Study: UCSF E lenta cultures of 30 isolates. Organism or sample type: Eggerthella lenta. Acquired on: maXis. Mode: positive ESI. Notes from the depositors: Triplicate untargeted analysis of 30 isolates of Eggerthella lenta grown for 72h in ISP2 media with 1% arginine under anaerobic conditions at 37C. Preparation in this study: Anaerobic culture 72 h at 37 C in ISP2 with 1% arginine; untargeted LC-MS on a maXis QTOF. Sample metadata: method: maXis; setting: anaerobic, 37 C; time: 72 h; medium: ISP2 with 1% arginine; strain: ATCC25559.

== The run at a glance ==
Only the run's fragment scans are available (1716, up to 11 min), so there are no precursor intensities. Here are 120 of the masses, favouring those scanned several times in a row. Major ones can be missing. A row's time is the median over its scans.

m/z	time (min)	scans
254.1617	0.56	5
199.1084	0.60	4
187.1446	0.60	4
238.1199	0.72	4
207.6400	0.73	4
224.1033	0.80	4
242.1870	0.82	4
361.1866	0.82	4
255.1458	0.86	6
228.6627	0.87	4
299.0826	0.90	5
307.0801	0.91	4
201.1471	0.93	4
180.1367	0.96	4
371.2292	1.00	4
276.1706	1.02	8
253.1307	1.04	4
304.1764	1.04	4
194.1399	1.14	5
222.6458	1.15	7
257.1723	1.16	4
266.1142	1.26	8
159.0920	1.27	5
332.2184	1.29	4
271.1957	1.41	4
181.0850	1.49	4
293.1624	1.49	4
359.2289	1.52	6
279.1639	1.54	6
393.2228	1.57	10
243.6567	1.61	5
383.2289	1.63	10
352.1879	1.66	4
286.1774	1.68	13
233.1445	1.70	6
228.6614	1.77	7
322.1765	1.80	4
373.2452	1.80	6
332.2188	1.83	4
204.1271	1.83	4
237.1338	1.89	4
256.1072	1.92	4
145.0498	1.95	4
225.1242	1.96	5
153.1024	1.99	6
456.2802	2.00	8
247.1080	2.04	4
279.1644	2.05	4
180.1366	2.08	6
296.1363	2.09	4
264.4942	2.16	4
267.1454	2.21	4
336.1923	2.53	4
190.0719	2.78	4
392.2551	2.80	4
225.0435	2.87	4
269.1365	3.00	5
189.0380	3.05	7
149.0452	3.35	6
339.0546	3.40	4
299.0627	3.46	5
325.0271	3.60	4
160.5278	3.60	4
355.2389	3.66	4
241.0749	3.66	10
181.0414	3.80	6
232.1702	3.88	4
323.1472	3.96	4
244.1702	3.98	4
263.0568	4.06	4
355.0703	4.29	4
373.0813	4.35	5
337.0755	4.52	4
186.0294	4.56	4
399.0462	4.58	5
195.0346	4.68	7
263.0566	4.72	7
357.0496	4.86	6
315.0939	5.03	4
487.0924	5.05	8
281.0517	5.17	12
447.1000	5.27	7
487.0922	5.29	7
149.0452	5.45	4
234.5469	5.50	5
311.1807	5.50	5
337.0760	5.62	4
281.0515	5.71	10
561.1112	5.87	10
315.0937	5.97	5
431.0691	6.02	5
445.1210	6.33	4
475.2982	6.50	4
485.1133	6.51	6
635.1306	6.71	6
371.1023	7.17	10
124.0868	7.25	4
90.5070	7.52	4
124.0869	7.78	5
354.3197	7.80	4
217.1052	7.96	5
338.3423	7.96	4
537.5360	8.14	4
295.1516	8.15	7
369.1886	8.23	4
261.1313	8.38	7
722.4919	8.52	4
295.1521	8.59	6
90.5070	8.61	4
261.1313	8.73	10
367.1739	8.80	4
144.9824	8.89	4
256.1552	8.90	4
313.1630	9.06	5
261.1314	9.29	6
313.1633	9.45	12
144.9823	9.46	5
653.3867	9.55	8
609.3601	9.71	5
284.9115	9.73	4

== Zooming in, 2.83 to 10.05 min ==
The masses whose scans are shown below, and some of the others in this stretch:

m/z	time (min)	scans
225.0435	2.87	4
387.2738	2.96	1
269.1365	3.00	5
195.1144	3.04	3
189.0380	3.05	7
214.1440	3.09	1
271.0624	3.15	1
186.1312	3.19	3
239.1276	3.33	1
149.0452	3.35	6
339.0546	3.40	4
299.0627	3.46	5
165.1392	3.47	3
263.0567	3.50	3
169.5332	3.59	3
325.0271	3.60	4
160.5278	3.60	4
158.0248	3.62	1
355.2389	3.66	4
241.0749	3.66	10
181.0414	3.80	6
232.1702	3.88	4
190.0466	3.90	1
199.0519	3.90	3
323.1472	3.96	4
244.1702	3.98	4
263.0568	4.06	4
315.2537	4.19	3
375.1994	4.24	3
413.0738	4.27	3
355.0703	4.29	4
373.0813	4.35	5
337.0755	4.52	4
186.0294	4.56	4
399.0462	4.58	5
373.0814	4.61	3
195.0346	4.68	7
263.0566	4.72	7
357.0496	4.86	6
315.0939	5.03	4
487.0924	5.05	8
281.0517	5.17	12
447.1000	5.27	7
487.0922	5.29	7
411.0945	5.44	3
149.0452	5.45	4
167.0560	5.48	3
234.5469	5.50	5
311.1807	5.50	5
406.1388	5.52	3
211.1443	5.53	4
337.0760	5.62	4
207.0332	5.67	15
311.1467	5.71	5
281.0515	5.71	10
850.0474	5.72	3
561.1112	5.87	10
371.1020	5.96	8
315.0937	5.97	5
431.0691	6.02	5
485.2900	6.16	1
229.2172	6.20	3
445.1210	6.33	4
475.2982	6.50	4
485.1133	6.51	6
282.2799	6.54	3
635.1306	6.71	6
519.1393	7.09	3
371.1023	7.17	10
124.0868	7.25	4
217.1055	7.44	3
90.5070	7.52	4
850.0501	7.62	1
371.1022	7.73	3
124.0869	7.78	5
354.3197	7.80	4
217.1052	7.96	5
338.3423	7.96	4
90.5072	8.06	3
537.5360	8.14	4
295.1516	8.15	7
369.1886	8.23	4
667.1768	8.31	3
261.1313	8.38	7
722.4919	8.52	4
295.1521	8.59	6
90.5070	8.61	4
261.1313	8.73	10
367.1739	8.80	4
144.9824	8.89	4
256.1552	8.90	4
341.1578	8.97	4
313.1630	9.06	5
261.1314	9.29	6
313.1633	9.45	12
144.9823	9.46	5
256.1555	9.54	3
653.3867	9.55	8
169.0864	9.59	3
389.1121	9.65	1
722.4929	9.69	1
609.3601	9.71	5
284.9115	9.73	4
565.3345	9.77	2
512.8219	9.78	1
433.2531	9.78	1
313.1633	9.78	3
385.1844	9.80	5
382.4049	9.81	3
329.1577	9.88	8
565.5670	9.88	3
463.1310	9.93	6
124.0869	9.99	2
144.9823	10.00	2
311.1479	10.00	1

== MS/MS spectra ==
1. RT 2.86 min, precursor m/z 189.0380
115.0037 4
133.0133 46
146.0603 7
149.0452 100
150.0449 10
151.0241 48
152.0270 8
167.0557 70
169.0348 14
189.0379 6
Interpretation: Likely siloxane background ion. Confidence 0.95.

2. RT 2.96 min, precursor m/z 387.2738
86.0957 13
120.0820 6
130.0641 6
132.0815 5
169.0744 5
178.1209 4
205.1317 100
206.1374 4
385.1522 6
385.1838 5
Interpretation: Low-mass fragments fit 120.0820 C8H10N+, 86.0957 C5H12N+. No formula scored well. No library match.

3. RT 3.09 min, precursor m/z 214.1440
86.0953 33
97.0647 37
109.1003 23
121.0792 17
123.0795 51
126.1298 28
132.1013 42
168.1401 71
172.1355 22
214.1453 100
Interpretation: Best ion formula, uncertain: C11H20NO3+.

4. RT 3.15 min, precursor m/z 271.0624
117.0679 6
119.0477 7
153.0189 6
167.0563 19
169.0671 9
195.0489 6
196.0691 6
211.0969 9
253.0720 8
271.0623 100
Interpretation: Best ion formula, uncertain: C15H11O5+. This scan alone may not settle the call.

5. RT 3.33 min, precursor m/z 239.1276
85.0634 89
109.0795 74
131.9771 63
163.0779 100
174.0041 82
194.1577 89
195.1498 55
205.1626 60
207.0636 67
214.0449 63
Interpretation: No formula scored well. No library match.

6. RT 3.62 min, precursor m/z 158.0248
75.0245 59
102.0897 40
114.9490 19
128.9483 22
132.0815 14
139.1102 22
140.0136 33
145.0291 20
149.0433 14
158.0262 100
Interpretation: Losses from the precursor: H2O to 140.0136. No formula scored well. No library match.

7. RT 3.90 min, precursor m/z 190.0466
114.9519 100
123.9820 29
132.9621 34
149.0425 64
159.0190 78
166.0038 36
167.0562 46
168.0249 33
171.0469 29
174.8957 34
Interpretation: No formula scored well. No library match.

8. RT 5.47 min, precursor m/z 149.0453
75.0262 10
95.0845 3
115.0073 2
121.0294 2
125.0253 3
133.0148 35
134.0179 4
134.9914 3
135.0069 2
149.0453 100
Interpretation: Composition C5H9O5+; not identified further. This scan alone may not settle the call.

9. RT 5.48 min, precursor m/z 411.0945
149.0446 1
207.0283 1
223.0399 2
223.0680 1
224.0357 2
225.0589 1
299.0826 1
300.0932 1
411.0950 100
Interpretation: Best ion formula, uncertain: C20H15F3N2NaO3+. This ion alone may not settle the call. Confidence 0.75.

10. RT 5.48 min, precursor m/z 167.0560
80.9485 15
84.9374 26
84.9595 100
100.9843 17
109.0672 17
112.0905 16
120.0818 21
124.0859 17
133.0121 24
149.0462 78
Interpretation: Likely siloxane background ion. This scan alone may not settle the call. Confidence 0.93.

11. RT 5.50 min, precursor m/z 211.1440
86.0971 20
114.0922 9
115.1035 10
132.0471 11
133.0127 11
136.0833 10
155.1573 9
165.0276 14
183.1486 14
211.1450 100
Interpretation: Composition C11H19N2O2+; not identified further.

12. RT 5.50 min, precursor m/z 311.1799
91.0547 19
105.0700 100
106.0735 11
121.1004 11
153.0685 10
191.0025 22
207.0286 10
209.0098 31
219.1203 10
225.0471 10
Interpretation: Low-mass fragments fit 105.0700 C8H9+, 91.0547 C7H7+. Commonly read as 91.0547 (benzyl or tropylium), though other structures fit. No formula scored well. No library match.

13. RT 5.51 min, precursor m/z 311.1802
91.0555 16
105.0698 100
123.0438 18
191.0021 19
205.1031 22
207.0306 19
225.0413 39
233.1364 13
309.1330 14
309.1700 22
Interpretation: Low-mass fragments fit 105.0698 C8H9+. No formula scored well. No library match.

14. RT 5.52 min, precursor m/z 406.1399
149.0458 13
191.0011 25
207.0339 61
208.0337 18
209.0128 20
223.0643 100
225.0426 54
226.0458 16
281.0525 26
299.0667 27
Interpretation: No formula scored well. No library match.

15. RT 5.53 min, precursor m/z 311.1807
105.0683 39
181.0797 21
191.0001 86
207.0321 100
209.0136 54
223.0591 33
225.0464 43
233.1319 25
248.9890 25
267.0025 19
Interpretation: No formula scored well. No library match.

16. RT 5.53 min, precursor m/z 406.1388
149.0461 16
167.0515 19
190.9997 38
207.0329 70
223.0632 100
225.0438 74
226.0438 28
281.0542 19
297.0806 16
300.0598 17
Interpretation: No formula scored well. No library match.

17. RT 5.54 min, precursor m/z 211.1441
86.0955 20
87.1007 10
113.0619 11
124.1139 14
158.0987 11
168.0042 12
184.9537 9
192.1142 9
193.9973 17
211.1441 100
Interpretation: Best ion formula, uncertain: C11H19N2O2+. This scan alone may not settle the call.

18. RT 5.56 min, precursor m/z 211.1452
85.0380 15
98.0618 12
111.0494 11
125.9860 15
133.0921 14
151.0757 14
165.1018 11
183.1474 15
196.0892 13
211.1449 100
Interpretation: Composition C11H19N2O2+; not identified further. This scan alone may not settle the call.

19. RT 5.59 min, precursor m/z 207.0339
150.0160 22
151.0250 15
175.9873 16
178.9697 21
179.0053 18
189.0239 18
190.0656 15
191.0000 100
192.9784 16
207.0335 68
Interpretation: Losses from the precursor: H2O to 189.0239. No formula scored well. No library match.

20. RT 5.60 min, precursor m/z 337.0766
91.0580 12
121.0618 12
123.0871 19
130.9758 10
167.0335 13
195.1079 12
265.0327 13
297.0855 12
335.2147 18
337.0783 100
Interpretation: No formula scored well. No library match.

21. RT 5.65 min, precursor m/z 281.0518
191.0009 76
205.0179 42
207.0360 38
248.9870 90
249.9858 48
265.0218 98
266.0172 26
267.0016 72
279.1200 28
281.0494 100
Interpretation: No formula scored well. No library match.

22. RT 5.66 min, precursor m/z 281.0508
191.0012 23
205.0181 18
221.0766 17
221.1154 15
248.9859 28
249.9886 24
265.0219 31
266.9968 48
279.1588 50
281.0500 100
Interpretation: No formula scored well. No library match.

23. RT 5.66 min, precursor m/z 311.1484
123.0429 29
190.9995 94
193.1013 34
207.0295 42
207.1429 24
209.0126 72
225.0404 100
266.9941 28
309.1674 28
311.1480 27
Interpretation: Best ion formula, uncertain: C14H24NaO6+. This spectrum alone may not be enough to confirm it. Some main peaks are unassigned, so the spectrum may be mixed.

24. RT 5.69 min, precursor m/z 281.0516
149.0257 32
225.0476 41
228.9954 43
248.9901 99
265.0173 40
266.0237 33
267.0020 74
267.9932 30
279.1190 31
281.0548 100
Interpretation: No formula scored well. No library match.

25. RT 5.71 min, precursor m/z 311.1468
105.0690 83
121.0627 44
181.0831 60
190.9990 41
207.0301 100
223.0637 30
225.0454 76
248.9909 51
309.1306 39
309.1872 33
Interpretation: No formula scored well. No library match.

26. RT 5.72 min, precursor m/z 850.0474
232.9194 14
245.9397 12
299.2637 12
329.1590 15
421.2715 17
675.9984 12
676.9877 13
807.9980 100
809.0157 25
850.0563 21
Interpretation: Losses from the precursor: C3H6 to 807.9980. No formula scored well. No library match.

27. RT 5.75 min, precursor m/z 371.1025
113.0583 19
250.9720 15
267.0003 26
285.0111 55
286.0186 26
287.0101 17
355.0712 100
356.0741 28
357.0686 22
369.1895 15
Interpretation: Likely siloxane background ion. This scan alone may not settle the call. Confidence 0.93.

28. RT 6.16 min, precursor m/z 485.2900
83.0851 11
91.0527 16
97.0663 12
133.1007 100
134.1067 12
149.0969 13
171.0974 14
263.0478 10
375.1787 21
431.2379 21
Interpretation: Likely CCCc1ccc(C2OC(C(O)CO)C3OC(c4ccc(CCC)cc4)OC(CCC)C3O2)cc1 (C29H40O6, [M+H]+). Confidence 0.85.
Possible structures for C29H40O6 [M+H]+ (probability):
85% CCCc1ccc(C2OC(C(O)CO)C3OC(c4ccc(CCC)cc4)OC(CCC)C3O2)cc1
15% something else
Peak assignments:
83.0851 = C6H11+
133.1007 = C10H13+
149.0969 = C10H13O+
375.1787 = C21H27O6+

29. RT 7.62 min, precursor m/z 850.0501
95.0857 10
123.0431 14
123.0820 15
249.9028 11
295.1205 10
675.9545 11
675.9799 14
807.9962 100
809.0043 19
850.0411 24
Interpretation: Low-mass fragments fit 95.0857 C7H11+. No formula scored well. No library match.

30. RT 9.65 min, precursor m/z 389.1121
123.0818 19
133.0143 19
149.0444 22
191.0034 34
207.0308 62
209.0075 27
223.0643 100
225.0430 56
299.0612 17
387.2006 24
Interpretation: No formula scored well. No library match.

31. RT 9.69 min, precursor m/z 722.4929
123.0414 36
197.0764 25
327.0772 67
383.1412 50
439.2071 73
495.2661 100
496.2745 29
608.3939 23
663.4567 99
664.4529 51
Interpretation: Best ion formula, uncertain: C44H69NO5P+. Confidence 0.58.
Peak assignments:
327.0772 = C18H16O4P+
383.1412 = C22H24O4P+
495.2661 = C30H40O4P+
496.2745 = C30H41O4P+•
663.4567 = C42H64O4P+
664.4529 = C41H63NO4P+

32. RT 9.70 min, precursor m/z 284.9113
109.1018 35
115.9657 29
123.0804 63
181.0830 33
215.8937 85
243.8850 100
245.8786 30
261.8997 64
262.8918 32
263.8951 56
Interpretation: No formula scored well. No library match.

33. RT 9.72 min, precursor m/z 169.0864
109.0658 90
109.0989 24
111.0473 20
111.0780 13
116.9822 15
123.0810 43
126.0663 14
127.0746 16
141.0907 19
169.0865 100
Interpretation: Ion C9H13O3+, likely [M+H]+ of C9H12O3; structure open. Confidence 0.85.
Possible structures for C9H12O3 [M+H]+ (probability):
11% 3-(3-methylbut-2-enyl)oxolane-2,5-dione, CC(C)=CCC1CC(=O)OC1=O
89% something else
Peak assignments:
109.0658 = C7H9O+
123.0810 = C8H11O+
127.0746 = C7H11O2+
141.0907 = C8H13O2+
169.0865 = C9H13O3+ precursor

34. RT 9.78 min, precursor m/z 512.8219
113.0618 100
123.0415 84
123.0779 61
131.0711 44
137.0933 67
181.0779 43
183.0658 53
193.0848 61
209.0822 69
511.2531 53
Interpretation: Low-mass fragments fit 131.0711 C6H11O3+. No formula scored well. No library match.

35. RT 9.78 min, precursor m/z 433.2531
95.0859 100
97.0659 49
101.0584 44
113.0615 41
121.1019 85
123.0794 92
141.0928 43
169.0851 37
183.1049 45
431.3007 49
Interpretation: Low-mass fragments fit 121.1019 C9H13+, 97.0659 C6H9O+, 95.0859 C7H11+. No formula scored well. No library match.

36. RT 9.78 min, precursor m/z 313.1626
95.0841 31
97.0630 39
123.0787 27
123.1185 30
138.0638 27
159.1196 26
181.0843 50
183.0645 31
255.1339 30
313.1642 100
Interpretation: No formula scored well. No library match.

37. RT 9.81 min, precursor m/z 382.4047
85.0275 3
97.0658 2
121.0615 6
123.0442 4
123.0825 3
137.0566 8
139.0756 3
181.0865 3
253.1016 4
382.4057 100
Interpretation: Low-mass fragments fit 97.0658 C6H9O+. No formula scored well. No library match.

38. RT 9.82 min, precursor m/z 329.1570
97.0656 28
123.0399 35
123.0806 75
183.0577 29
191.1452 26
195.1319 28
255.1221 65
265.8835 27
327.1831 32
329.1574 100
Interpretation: Best ion formula, uncertain: C14H26NaO7+. This ion alone may not settle the call. Some main peaks are unassigned, so the spectrum may be mixed.

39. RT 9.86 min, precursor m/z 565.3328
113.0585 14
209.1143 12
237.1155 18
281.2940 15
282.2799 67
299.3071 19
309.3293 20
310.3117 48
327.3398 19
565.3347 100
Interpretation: No formula scored well. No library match.

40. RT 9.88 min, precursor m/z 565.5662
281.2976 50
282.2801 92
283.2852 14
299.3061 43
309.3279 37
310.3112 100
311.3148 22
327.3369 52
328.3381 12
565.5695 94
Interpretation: [M+H]+ of C36H72N2O2; probably N-[2-(hexadecanoylamino)ethyl]octadecanamide, CCCCCCCCCCCCCCCCCC(=O)NCCNC(=O)CCCCCCCCCCCCCCC or a near isomer. Confidence 0.71.
Peak assignments:
282.2801 = C18H36NO+
299.3061 = C18H39N2O+
309.3279 = C20H41N2+
310.3112 = C20H40NO+
327.3369 = C20H43N2O+
565.5695 = C36H73N2O2+ precursor

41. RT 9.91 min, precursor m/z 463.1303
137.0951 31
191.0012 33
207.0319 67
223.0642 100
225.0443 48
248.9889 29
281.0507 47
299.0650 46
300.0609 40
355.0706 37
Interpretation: No formula scored well. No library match.

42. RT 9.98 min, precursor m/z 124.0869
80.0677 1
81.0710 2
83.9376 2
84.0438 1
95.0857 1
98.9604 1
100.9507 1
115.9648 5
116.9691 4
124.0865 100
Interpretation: Best ion formula, uncertain: C6H10N3+. This scan alone may not settle the call.

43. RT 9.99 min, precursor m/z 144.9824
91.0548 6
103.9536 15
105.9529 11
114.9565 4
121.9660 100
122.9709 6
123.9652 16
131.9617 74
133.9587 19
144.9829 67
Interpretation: Likely inorganic or metal-containing ion. Confidence 0.80.

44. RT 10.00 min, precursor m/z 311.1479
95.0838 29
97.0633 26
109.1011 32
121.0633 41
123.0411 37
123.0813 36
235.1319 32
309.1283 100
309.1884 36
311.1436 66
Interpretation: Low-mass fragments fit 123.0813 C8H11O+, 109.1011 C8H13+. No formula scored well. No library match.

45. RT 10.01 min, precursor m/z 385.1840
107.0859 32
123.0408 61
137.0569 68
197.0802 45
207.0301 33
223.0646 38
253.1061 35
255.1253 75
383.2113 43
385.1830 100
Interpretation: Low-mass fragments fit 107.0859 C8H11+. No formula scored well. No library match.

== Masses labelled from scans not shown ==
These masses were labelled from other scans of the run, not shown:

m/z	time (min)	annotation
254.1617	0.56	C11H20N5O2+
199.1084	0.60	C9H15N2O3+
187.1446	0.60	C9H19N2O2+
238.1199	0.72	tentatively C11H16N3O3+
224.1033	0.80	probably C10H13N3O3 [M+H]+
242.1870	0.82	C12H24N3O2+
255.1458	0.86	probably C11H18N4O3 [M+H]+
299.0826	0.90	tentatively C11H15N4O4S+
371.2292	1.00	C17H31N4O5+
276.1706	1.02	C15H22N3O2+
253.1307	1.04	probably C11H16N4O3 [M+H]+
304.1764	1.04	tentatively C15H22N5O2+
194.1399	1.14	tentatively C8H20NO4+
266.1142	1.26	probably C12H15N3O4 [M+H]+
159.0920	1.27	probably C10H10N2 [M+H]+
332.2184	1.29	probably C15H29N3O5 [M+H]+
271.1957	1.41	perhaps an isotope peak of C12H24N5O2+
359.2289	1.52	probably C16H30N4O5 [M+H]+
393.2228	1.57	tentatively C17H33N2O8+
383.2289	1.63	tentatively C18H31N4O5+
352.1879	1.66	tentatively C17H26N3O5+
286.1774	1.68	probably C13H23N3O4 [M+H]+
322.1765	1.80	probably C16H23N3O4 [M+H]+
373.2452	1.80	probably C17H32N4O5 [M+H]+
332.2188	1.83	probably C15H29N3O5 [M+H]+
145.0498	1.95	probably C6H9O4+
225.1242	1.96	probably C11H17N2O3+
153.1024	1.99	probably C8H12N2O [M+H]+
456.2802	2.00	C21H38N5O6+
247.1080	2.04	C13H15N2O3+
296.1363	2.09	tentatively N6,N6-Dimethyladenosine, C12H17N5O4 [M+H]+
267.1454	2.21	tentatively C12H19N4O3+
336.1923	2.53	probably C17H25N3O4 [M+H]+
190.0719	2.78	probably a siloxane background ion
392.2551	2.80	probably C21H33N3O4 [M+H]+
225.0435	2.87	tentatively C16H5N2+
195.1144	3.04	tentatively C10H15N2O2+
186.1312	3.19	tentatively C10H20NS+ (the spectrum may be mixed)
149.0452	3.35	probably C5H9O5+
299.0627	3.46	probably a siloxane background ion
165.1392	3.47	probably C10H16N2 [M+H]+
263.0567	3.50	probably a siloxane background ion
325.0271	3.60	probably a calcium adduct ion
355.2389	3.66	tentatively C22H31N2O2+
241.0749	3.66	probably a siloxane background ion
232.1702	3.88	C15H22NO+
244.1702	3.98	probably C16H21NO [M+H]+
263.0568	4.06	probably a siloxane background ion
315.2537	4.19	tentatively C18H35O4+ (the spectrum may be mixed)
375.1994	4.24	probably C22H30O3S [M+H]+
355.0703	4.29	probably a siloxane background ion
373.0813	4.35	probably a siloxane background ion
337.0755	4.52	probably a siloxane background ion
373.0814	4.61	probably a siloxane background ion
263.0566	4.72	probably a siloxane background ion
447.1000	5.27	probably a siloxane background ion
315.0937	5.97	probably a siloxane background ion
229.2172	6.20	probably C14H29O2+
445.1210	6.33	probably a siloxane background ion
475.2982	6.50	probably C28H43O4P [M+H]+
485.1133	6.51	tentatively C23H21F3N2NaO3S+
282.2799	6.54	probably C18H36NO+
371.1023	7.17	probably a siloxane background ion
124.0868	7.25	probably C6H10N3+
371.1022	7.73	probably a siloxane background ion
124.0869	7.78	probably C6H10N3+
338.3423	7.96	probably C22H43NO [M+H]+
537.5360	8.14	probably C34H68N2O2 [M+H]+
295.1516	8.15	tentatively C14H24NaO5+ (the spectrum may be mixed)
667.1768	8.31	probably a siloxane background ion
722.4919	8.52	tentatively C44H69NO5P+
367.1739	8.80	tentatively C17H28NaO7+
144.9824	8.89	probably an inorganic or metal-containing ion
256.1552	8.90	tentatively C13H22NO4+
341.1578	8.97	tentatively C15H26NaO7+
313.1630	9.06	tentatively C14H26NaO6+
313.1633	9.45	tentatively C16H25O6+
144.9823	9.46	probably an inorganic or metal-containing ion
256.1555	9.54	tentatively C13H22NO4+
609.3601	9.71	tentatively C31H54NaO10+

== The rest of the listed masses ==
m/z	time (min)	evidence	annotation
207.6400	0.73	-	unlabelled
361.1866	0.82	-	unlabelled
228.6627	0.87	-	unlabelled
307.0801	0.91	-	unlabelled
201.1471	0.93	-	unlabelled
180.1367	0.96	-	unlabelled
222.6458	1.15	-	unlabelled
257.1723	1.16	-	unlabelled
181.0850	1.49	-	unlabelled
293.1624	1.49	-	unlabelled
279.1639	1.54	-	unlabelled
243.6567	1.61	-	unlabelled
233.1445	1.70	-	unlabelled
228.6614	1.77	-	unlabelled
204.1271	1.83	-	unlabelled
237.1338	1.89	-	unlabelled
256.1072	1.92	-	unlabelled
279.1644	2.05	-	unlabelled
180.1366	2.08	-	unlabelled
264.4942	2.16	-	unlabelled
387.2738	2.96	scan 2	unlabelled
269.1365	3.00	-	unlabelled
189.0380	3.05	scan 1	probably a siloxane background ion
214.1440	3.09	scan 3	tentatively C11H20NO3+
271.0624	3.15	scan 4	tentatively C15H11O5+
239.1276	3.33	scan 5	unlabelled
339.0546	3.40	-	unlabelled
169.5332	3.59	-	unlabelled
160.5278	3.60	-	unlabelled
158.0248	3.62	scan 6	unlabelled
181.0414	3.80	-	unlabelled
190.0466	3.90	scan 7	unlabelled
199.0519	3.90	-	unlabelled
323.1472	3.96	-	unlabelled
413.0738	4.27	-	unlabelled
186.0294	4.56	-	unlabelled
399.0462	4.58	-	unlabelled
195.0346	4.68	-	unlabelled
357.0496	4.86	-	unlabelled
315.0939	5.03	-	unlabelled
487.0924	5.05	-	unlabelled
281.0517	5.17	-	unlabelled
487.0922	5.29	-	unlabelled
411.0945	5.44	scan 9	tentatively C20H15F3N2NaO3+
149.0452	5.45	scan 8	probably C5H9O5+
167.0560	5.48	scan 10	probably a siloxane background ion
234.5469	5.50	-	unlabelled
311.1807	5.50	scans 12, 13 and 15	unlabelled
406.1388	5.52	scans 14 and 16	unlabelled
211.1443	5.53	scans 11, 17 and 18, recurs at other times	probably C11H19N2O2+ (perhaps background, or a peak's tail)
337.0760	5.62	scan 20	unlabelled
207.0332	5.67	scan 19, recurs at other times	unlabelled (perhaps background, or a peak's tail)
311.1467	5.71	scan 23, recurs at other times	tentatively C14H24NaO6+ (the spectrum may be mixed) (perhaps background, or a peak's tail)
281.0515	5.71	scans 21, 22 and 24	unlabelled
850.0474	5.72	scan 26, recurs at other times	unlabelled (perhaps background, or a peak's tail)
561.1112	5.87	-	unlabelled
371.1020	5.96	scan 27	probably a siloxane background ion
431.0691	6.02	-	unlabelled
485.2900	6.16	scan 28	likely CCCc1ccc(C2OC(C(O)CO)C3OC(c4ccc(CCC)cc4)OC(CCC)C3O2)cc1, C29H40O6 [M+H]+
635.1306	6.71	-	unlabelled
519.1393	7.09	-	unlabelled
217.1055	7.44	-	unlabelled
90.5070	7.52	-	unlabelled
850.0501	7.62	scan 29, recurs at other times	unlabelled (perhaps background, or a peak's tail)
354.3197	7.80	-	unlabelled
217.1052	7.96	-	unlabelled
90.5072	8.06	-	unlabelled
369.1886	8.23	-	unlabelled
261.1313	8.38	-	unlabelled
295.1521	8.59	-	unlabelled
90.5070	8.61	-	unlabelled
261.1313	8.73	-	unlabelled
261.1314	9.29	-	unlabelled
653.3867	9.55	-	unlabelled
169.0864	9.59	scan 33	probably C9H12O3 [M+H]+
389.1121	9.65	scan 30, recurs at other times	unlabelled (perhaps background, or a peak's tail)
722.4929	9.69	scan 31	tentatively C44H69NO5P+
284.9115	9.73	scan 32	unlabelled
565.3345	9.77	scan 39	unlabelled
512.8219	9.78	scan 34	unlabelled
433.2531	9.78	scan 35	unlabelled
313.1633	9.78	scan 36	unlabelled
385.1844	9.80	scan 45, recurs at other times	unlabelled (perhaps background, or a peak's tail)
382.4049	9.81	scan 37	unlabelled
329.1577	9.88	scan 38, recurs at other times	tentatively C14H26NaO7+ (the spectrum may be mixed) (perhaps background, or a peak's tail)
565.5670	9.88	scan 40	likely N-[2-(hexadecanoylamino)ethyl]octadecanamide or an isomer, C36H72N2O2 [M+H]+, usually a lab contaminant
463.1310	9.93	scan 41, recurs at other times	unlabelled (perhaps background, or a peak's tail)
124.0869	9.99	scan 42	tentatively C6H10N3+
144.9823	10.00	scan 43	probably an inorganic or metal-containing ion
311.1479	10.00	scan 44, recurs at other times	unlabelled (perhaps background, or a peak's tail)